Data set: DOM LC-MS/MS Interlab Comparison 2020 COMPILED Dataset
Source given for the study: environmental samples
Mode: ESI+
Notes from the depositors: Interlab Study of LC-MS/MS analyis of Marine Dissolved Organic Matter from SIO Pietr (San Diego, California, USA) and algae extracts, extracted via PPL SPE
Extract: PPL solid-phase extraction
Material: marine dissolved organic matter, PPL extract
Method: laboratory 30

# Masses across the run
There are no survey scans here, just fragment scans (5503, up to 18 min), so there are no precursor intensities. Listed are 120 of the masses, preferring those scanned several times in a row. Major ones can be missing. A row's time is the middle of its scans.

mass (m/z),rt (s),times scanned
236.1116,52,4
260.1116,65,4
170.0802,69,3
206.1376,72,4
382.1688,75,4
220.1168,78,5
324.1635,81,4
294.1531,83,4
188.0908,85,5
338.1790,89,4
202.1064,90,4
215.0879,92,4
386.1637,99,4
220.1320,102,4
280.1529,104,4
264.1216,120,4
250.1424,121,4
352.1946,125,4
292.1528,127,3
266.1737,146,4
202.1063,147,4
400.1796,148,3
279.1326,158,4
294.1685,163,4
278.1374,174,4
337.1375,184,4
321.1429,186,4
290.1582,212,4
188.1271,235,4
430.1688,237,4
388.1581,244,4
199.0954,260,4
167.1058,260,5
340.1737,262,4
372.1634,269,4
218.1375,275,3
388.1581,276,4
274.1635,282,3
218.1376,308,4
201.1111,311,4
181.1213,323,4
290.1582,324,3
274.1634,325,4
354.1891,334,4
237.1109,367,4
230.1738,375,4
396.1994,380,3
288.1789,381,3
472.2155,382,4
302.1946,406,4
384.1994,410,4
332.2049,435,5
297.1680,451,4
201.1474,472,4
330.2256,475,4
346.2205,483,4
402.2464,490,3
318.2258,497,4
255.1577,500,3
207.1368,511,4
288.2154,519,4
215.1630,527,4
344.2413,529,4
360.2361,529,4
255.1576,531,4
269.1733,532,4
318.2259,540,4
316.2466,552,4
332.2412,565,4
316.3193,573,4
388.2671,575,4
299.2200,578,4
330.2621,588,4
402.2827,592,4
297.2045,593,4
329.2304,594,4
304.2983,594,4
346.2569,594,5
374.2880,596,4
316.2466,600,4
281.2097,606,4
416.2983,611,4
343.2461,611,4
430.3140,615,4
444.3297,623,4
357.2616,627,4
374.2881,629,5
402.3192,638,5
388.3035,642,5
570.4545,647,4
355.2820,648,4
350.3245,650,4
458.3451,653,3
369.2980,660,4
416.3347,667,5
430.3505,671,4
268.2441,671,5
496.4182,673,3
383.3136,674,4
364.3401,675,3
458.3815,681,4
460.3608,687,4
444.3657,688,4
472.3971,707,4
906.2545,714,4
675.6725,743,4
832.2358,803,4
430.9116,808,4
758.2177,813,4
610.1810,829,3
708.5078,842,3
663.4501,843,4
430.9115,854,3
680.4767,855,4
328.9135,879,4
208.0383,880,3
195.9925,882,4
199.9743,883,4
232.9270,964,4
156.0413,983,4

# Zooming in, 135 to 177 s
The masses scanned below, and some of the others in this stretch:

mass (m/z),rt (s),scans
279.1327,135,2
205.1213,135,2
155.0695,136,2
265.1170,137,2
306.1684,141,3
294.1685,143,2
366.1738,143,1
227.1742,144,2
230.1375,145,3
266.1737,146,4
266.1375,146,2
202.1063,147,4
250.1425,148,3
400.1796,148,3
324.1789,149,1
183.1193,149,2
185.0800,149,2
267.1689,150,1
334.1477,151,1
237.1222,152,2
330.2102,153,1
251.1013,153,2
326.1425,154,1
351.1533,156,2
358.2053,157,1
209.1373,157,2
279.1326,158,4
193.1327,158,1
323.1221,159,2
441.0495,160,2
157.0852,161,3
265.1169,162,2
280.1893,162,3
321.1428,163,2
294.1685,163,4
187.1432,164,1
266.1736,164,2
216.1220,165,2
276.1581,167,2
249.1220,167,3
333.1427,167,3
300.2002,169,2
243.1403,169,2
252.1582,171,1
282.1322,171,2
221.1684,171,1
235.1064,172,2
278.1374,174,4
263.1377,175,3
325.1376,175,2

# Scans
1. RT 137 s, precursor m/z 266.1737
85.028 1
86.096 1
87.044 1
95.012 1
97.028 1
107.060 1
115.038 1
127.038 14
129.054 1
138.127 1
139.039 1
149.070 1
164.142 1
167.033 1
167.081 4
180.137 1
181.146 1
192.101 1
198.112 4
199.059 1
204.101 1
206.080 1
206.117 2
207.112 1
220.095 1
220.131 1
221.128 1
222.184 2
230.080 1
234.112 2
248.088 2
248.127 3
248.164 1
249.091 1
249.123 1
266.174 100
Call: Ion formula probably C15H24NO3+.
Peaks: 85.028 C4H5O2+ loss of C11H19NO; 86.096 C5H12N+ loss of C10H12O3; 95.012 C5H3O2+ loss of C10H21NO; 97.028 C5H5O2+ loss of C10H19NO; 115.038 C5H7O3+ loss of C10H17N; 127.038 C6H7O3+ loss of C9H17N; 129.054 C6H9O3+ loss of C9H15N; 138.127 C9H16N+ loss of C6H8O3; 139.039 C7H7O3+ loss of C8H17N; 164.142 C11H18N+ loss of C4H6O3; 180.137 C11H18NO+ loss of C4H6O2; 192.101 C11H14NO2+ loss of C4H10O; 198.112 C10H16NO3+ loss of C5H8; 204.101 C12H14NO2+; 206.117 C12H16NO2+ loss of C3H8O; 220.131 C13H18NO2+ loss of C2H6O; 222.184 C14H24NO+ loss of CO2; 266.174 C15H24NO3+ (precursor)

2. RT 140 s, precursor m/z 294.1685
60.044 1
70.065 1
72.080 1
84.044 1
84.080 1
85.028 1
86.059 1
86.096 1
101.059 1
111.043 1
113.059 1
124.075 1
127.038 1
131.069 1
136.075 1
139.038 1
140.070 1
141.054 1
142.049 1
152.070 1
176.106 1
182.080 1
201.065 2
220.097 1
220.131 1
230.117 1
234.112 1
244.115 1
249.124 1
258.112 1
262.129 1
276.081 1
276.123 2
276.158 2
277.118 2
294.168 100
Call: Ion formula probably C16H24NO4+.
Peaks: 60.044 C2H6NO+; 70.065 C4H8N+; 72.080 C4H10N+; 84.044 C4H6NO+; 84.080 C5H10N+; 85.028 C4H5O2+; 86.059 C4H8NO+; 86.096 C5H12N+; 101.059 C5H9O2+ loss of C11H15NO2; 111.043 C6H7O2+ loss of C10H17NO2; 113.059 C6H9O2+ loss of C10H15NO2; 124.075 C7H10NO+ loss of C9H14O3; 127.038 C6H7O3+ loss of C10H17NO; 131.069 C6H11O3+ loss of C10H13NO; 136.075 C8H10NO+ loss of C8H14O3; 139.038 C7H7O3+ loss of C9H17NO; 140.070 C7H10NO2+ loss of C9H14O2; 141.054 C7H9O3+ loss of C9H15NO; 142.049 C6H8NO3+ loss of C10H16O; 152.070 C8H10NO2+ loss of C8H14O2; 176.106 C11H14NO+ loss of C5H10O3; 182.080 C9H12NO3+ loss of C7H12O; 230.117 C14H16NO2+; 234.112 C13H16NO3+ loss of C3H8O; 276.158 C16H22NO3+ loss of H2O; 294.168 C16H24NO4+ (precursor)

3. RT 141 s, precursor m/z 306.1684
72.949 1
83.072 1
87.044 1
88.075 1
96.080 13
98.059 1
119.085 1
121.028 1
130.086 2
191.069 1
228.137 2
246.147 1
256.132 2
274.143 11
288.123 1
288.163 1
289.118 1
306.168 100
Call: Likely formula C17H23NO4 ([M+H]+, ion C17H24NO4+).
Peaks: 87.044 C4H7O2+; 88.075 C4H10NO+; 96.080 C6H10N+; 98.059 C5H8NO+; 119.085 C9H11+ loss of C8H13NO4; 121.028 C7H5O2+ loss of C10H19NO2; 130.086 C6H12NO2+ loss of C11H12O2; 191.069 C11H11O3+ loss of C6H13NO; 228.137 C15H18NO+ loss of C2H6O3; 246.147 C15H20NO2+ loss of C2H4O2; 256.132 C16H18NO2+; 274.143 C16H20NO3+ loss of CH4O; 306.168 C17H24NO4+ (precursor)
Chance of each structure for C17H23NO4 [M+H]+: 0.19 COC1CC=C2CCN3CCCC4(O)COC(=O)C=C4C23C1; 0.81 not listed

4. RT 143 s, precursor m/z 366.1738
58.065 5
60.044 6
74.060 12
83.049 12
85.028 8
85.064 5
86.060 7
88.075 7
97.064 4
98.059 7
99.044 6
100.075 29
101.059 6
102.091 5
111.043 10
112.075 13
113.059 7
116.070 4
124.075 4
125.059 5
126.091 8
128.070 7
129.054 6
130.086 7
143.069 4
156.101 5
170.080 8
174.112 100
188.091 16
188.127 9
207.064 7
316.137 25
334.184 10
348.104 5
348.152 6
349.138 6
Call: Likely formula C15H27NO9 ([M+H]+, ion C15H28NO9+).
Peaks: 58.065 C3H8N+; 60.044 C2H6NO+; 74.060 C3H8NO+; 83.049 C5H7O+; 85.028 C4H5O2+; 85.064 C5H9O+; 86.060 C4H8NO+; 88.075 C4H10NO+; 97.064 C6H9O+; 98.059 C5H8NO+; 99.044 C5H7O2+; 100.075 C5H10NO+; 101.059 C5H9O2+; 102.091 C5H12NO+; 111.043 C6H7O2+; 112.075 C6H10NO+; 113.059 C6H9O2+; 116.070 C5H10NO2+; 124.075 C7H10NO+; 125.059 C7H9O2+; 126.091 C7H12NO+; 128.070 C6H10NO2+; 129.054 C6H9O3+; 130.086 C6H12NO2+; 143.069 C7H11O3+; 156.101 C8H14NO2+; 170.080 C8H12NO3+ loss of C7H16O6; 174.112 C8H16NO3+ loss of C7H12O6; 188.091 C8H14NO4+ loss of C7H14O5; 188.127 C9H18NO3+ loss of C6H10O6; 316.137 C14H22NO7+

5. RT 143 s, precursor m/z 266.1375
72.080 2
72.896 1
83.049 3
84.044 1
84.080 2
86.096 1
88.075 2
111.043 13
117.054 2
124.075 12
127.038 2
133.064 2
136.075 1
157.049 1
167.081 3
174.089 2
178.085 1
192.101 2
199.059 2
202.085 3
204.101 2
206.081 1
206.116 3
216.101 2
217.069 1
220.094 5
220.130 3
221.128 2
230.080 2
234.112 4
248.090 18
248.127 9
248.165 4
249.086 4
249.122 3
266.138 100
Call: The ion is C14H20NO4+.
Peaks: 72.080 C4H10N+ loss of C10H10O4; 83.049 C5H7O+ loss of C9H13NO3; 84.044 C4H6NO+ loss of C10H14O3; 84.080 C5H10N+ loss of C9H10O4; 86.096 C5H12N+ loss of C9H8O4; 88.075 C4H10NO+ loss of C10H10O3; 111.043 C6H7O2+ loss of C8H13NO2; 117.054 C5H9O3+ loss of C9H11NO; 124.075 C7H10NO+ loss of C7H10O3; 127.038 C6H7O3+ loss of C8H13NO; 133.064 C9H9O+ loss of C5H11NO3; 136.075 C8H10NO+ loss of C6H10O3; 157.049 C7H9O4+ loss of C7H11N; 174.089 C11H12NO+ loss of C3H8O3; 178.085 C10H12NO2+ loss of C4H8O2; 192.101 C11H14NO2+ loss of C3H6O2; 202.085 C12H12NO2+; 204.101 C12H14NO2+ loss of C2H6O2; 206.081 C11H12NO3+ loss of C3H8O; 206.116 C12H16NO2+ loss of C2H4O2; 216.101 C13H14NO2+; 234.112 C13H16NO3+ loss of CH4O; 248.127 C14H18NO3+ loss of H2O; 266.138 C14H20NO4+ (precursor)

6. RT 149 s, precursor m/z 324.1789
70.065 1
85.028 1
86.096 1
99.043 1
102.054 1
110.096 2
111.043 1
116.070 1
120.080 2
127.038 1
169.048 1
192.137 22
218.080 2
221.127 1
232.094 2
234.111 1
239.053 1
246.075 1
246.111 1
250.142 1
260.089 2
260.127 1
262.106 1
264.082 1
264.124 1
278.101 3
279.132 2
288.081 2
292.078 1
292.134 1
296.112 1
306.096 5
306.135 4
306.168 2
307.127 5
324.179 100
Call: The ion is C17H26NO5+. Another ion of the same compound would help confirm this.
Peaks: 70.065 C4H8N+; 85.028 C4H5O2+; 86.096 C5H12N+; 99.043 C5H7O2+; 102.054 C4H8NO2+; 110.096 C7H12N+; 111.043 C6H7O2+; 116.070 C5H10NO2+; 120.080 C8H10N+; 127.038 C6H7O3+ loss of C11H19NO2; 169.048 C8H9O4+ loss of C9H17NO; 192.137 C12H18NO+ loss of C5H8O4; 234.111 C13H16NO3+ loss of C4H10O2; 260.127 C15H18NO3+; 262.106 C14H16NO4+; 306.168 C17H24NO4+ loss of H2O; 324.179 C17H26NO5+ (precursor)

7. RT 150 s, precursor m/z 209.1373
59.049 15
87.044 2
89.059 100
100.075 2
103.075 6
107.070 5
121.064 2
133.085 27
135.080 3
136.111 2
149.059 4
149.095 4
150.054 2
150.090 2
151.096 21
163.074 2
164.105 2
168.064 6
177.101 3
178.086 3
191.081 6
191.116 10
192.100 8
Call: Likely formula C9H20O5 ([M+H]+, ion C9H21O5+). Likely class: Organooxygen compounds.
Peaks: 59.049 C3H7O+ loss of C6H14O4; 89.059 C4H9O2+ loss of C5H12O3; 103.075 C5H11O2+ loss of C4H10O3; 107.070 C4H11O3+ loss of C5H10O2; 133.085 C6H13O3+ loss of C3H8O2; 151.096 C6H15O4+ loss of C3H6O
Chance of each structure for C9H20O5 [M+H]+: 0.05 2-[2-[2-(2-hydroxyethoxy)ethoxy]ethoxy]propan-1-ol, CC(CO)OCCOCCOCCO (in silico); 0.05 1-[2-[2-(2-hydroxyethoxy)ethoxy]ethoxy]propan-1-ol, CCC(O)OCCOCCOCCO; 0.03 3-[2-[2-(2-hydroxyethoxy)ethoxy]ethoxy]propan-1-ol, OCCCOCCOCCOCCO (in silico); 0.87 not listed

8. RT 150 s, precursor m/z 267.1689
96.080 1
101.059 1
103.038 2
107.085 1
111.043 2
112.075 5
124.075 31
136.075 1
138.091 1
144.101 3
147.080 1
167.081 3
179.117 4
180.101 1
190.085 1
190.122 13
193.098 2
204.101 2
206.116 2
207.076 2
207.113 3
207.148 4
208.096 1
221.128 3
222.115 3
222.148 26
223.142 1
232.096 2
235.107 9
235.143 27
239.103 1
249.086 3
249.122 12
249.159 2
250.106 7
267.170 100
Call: The ion is C14H23N2O3+.
Peaks: 96.080 C6H10N+ loss of C8H13NO3; 103.038 C4H7O3+ loss of C10H16N2; 111.043 C6H7O2+ loss of C8H16N2O; 112.075 C6H10NO+ loss of C8H13NO2; 124.075 C7H10NO+ loss of C7H13NO2; 138.091 C8H12NO+ loss of C6H11NO2; 144.101 C7H14NO2+ loss of C7H9NO; 167.081 C8H11N2O2+ loss of C6H12O; 179.117 C10H15N2O+ loss of C4H8O2; 180.101 C10H14NO2+ loss of C4H9NO; 190.122 C12H16NO+ loss of C2H7NO2; 204.101 C12H14NO2+; 206.116 C12H16NO2+ loss of C2H7NO; 207.148 C12H19N2O+ loss of C2H4O2; 221.128 C12H17N2O2+ loss of C2H6O; 222.148 C13H20NO2+ loss of CH3NO; 223.142 C12H19N2O2+ loss of C2H4O; 235.143 C13H19N2O2+ loss of CH4O; 267.170 C14H23N2O3+ (precursor)

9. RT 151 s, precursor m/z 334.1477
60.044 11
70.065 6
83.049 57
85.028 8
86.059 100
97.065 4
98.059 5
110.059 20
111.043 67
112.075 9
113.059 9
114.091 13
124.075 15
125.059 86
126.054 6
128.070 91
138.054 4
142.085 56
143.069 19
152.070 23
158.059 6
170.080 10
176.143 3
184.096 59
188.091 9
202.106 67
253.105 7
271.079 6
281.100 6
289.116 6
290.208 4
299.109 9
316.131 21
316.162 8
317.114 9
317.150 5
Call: The ion is C14H24NO8+.
Peaks: 83.049 C5H7O+; 85.028 C4H5O2+; 97.065 C6H9O+; 111.043 C6H7O2+; 113.059 C6H9O2+; 125.059 C7H9O2+; 143.069 C7H11O3+ loss of C7H13NO5; 152.070 C8H10NO2+ loss of C6H14O6; 158.059 C10H8NO+; 170.080 C8H12NO3+ loss of C6H12O5; 184.096 C9H14NO3+ loss of C5H10O5; 188.091 C8H14NO4+ loss of C6H10O4; 202.106 C9H16NO4+ loss of C5H8O4; 253.105 C13H17O5+; 271.079 C12H15O7+; 281.100 C14H17O6+ loss of 2 H2O + NH3

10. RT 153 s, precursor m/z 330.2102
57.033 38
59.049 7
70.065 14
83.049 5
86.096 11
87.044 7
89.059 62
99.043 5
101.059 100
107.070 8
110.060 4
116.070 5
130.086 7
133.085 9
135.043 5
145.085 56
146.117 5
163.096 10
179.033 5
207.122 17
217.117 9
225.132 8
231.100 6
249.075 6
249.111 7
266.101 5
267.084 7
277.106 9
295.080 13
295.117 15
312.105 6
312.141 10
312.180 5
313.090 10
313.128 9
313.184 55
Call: Likely formula C13H28O8 ([M+NH4]+, ion C13H32NO8+). Likely class: Glycerolipids.
Peaks: 57.033 C3H5O+; 59.049 C3H7O+; 83.049 C5H7O+; 87.044 C4H7O2+; 89.059 C4H9O2+; 99.043 C5H7O2+; 101.059 C5H9O2+; 107.070 C4H11O3+; 133.085 C6H13O3+; 135.043 C8H7O2+; 145.085 C7H13O3+; 163.096 C7H15O4+; 225.132 C9H21O6+ loss of C4H11NO2; 313.184 C13H29O8+ loss of NH3
Chance of each structure for C13H28O8 [M+NH4]+: 0.07 OCCOCCOCCOCC(O)COCCOCCO (in silico); 0.04 OCCOCCOCCOCCOCC(O)COCCO (in silico); 0.03 pentaerythritol ethoxylate (3/4 EO/OH), OCCOCC(COCCO)(COCCO)COCCO; 0.86 not listed

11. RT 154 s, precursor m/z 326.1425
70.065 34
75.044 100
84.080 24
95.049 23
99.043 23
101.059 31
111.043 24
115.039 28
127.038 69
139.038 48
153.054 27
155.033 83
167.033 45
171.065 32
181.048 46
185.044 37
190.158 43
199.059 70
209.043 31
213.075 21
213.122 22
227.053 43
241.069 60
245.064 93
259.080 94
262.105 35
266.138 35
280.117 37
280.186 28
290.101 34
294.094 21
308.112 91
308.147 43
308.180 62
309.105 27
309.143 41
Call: The ion is C12H24NO9+.
Peaks: 75.044 C3H7O2+; 95.049 C6H7O+; 99.043 C5H7O2+; 101.059 C5H9O2+; 111.043 C6H7O2+; 115.039 C5H7O3+; 127.038 C6H7O3+; 139.038 C7H7O3+; 153.054 C8H9O3+; 155.033 C7H7O4+; 167.033 C8H7O4+; 171.065 C8H11O4+; 181.048 C9H9O4+; 199.059 C9H11O5+; 209.043 C10H9O5+; 213.075 C10H13O5+; 227.053 C10H11O6+; 241.069 C11H13O6+; 245.064 C10H13O7+; 259.080 C11H15O7+

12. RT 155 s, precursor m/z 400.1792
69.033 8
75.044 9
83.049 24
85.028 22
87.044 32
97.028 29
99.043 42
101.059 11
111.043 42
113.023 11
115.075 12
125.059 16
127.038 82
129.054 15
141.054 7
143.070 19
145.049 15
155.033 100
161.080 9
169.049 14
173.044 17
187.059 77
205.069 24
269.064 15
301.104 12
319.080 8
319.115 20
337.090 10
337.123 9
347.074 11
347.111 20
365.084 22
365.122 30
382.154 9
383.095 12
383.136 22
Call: Likely formula C15H26O11 ([M+NH4]+, ion C15H30NO11+). Likely class: Organooxygen compounds.
Peaks: 69.033 C4H5O+; 75.044 C3H7O2+; 83.049 C5H7O+; 85.028 C4H5O2+; 87.044 C4H7O2+; 97.028 C5H5O2+; 99.043 C5H7O2+; 101.059 C5H9O2+; 111.043 C6H7O2+; 113.023 C5H5O3+; 115.075 C6H11O2+; 125.059 C7H9O2+; 127.038 C6H7O3+; 129.054 C6H9O3+; 141.054 C7H9O3+; 143.070 C7H11O3+; 145.049 C6H9O4+; 155.033 C7H7O4+; 161.080 C7H13O4+; 169.049 C8H9O4+; 173.044 C7H9O5+; 187.059 C8H11O5+; 205.069 C8H13O6+ loss of C7H17NO5; 269.064 C12H13O7+

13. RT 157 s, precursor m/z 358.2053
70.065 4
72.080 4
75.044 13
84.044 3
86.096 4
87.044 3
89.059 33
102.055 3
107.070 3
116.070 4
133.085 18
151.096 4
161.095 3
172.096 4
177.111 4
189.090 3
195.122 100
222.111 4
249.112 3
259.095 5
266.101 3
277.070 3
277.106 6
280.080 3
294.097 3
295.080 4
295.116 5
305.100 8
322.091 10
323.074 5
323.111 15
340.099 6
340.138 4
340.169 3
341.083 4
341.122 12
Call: Likely formula C14H28O9 ([M+NH4]+, ion C14H32NO9+).
Peaks: 75.044 C3H7O2+; 89.059 C4H9O2+; 133.085 C6H13O3+; 151.096 C6H15O4+; 172.096 C8H14NO3+; 195.122 C8H19O5+ loss of C6H13NO4

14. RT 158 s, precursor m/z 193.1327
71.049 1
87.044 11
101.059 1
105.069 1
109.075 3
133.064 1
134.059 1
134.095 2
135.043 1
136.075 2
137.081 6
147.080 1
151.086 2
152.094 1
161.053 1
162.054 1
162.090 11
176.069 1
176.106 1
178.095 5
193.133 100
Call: Likely formula C11H16N2O ([M+H]+, ion C11H17N2O+).

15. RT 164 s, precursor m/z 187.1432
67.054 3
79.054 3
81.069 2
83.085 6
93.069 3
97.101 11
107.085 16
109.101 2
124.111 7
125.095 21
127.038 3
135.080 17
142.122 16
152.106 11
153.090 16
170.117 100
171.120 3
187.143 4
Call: The ion is C9H19N2O2+.
Peaks: 83.085 C6H11+ loss of C3H8N2O2; 97.101 C7H13+ loss of C2H6N2O2; 107.085 C8H11+; 124.111 C8H14N+ loss of CH5NO2; 125.095 C8H13O+ loss of CH6N2O; 142.122 C8H16NO+ loss of CH3NO; 152.106 C9H14NO+ loss of H2O + NH3; 170.117 C9H16NO2+ loss of NH3; 187.143 C9H19N2O2+ (precursor)
Chance of each structure for C9H18N2O2 [M+H]+: 0.37 nonanediamide, NC(=O)CCCCCCCC(N)=O; 0.63 not listed

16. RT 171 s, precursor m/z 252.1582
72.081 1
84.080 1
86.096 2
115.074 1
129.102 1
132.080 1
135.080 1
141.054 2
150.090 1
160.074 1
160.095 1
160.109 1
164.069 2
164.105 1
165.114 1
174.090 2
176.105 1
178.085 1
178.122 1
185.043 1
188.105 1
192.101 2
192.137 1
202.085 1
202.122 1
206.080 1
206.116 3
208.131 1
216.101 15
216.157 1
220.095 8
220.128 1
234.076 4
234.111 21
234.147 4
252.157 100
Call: The ion is C14H22NO3+. Another ion of the same compound would help confirm this.

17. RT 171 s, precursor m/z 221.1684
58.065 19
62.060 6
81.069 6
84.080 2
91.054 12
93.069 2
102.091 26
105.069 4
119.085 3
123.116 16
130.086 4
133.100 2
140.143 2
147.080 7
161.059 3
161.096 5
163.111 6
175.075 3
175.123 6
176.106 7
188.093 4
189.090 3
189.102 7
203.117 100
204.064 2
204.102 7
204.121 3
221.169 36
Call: By mass alone: 102.091 C5H12NO+, 62.060 C2H8NO+, 58.065 C3H8N+. No confident formula. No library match.

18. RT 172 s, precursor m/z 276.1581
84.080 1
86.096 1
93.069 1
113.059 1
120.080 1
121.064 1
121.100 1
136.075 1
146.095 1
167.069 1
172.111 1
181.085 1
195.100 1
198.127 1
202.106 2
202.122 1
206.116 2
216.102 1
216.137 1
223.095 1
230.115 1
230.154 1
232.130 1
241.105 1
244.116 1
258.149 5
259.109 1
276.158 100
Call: Likely formula C16H21NO3 ([M+H]+, ion C16H22NO3+).
Peaks: 84.080 C5H10N+ loss of C11H12O3; 86.096 C5H12N+ loss of C11H10O3; 93.069 C7H9+ loss of C9H13NO3; 113.059 C6H9O2+ loss of C10H13NO; 120.080 C8H10N+ loss of C8H12O3; 121.064 C8H9O+ loss of C8H13NO2; 121.100 C9H13+ loss of C7H9NO3; 136.075 C8H10NO+ loss of C8H12O2; 146.095 C10H12N+ loss of C6H10O3; 167.069 C9H11O3+ loss of C7H11N; 172.111 C12H14N+ loss of C4H8O3; 181.085 C10H13O3+ loss of C6H9N; 195.100 C11H15O3+ loss of C5H7N; 198.127 C14H16N+ loss of C2H6O3; 202.122 C13H16NO+ loss of C3H6O2; 206.116 C12H16NO2+ loss of C4H6O; 216.102 C13H14NO2+ loss of C3H8O; 216.137 C14H18NO+ loss of C2H4O2; 276.158 C16H22NO3+ (precursor)
Chance of each structure for C16H21NO3 [M+H]+: 0.14 Annotine, CC12CC34C5CCCN3CC=CC4(O)C1CC5OC2=O; 0.86 not listed

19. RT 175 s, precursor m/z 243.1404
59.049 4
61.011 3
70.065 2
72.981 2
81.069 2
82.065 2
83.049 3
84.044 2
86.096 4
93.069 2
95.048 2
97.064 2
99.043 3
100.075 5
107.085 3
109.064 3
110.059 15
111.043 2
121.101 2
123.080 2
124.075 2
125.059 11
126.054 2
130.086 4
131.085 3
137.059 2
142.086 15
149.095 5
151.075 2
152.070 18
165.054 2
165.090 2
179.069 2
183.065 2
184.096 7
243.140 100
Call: By mass alone: 130.086 C6H12NO2+, 125.059 C7H9O2+, 123.080 C8H11O+, 121.101 C9H13+, 111.043 C6H7O2+, 109.064 C7H9O+, 107.085 C8H11+, 100.075 C5H10NO+, 99.043 C5H7O2+, 97.064 C6H9O+, 95.048 C6H7O+, 93.069 C7H9+, 86.096 C5H12N+, 83.049 C5H7O+, 81.069 C6H9+, 59.049 C3H7O+. Possible markers: 86.096 (leucine or isoleucine immonium). No confident formula. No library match.

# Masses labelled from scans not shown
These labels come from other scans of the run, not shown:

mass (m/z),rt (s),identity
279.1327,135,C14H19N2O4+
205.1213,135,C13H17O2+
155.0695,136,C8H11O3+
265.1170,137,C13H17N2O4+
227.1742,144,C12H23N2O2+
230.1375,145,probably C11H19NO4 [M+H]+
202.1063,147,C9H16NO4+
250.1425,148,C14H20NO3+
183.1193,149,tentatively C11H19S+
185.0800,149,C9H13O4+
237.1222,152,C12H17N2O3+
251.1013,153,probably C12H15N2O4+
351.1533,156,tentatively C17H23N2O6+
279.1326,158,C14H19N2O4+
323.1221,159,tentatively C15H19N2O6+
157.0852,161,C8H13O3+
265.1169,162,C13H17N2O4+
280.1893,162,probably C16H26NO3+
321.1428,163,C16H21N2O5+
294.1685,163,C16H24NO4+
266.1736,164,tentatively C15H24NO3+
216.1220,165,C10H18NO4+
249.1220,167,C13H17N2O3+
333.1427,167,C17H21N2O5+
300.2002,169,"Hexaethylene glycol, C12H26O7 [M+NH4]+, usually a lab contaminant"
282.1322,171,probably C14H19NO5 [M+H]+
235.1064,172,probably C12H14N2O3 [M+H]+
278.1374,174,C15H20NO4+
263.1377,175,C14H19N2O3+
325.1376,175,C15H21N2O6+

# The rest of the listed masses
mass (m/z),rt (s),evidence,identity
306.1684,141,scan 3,probably C17H23NO4 [M+H]+
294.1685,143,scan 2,tentatively C16H24NO4+
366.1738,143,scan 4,probably C15H27NO9 [M+H]+
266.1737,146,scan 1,tentatively C15H24NO3+
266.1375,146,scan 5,C14H20NO4+
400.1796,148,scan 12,probably C15H26O11 [M+NH4]+
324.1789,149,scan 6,probably C17H26NO5+
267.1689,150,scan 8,C14H23N2O3+
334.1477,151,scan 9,C14H24NO8+
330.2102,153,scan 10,probably C13H28O8 [M+NH4]+
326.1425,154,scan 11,C12H24NO9+
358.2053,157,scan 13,probably C14H28O9 [M+NH4]+
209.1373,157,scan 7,probably C9H20O5 [M+H]+
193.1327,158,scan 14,probably C11H16N2O [M+H]+
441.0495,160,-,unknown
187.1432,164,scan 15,C9H19N2O2+
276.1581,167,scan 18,probably C16H21NO3 [M+H]+
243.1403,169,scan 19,unknown
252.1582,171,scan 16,probably C14H22NO3+
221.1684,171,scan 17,unknown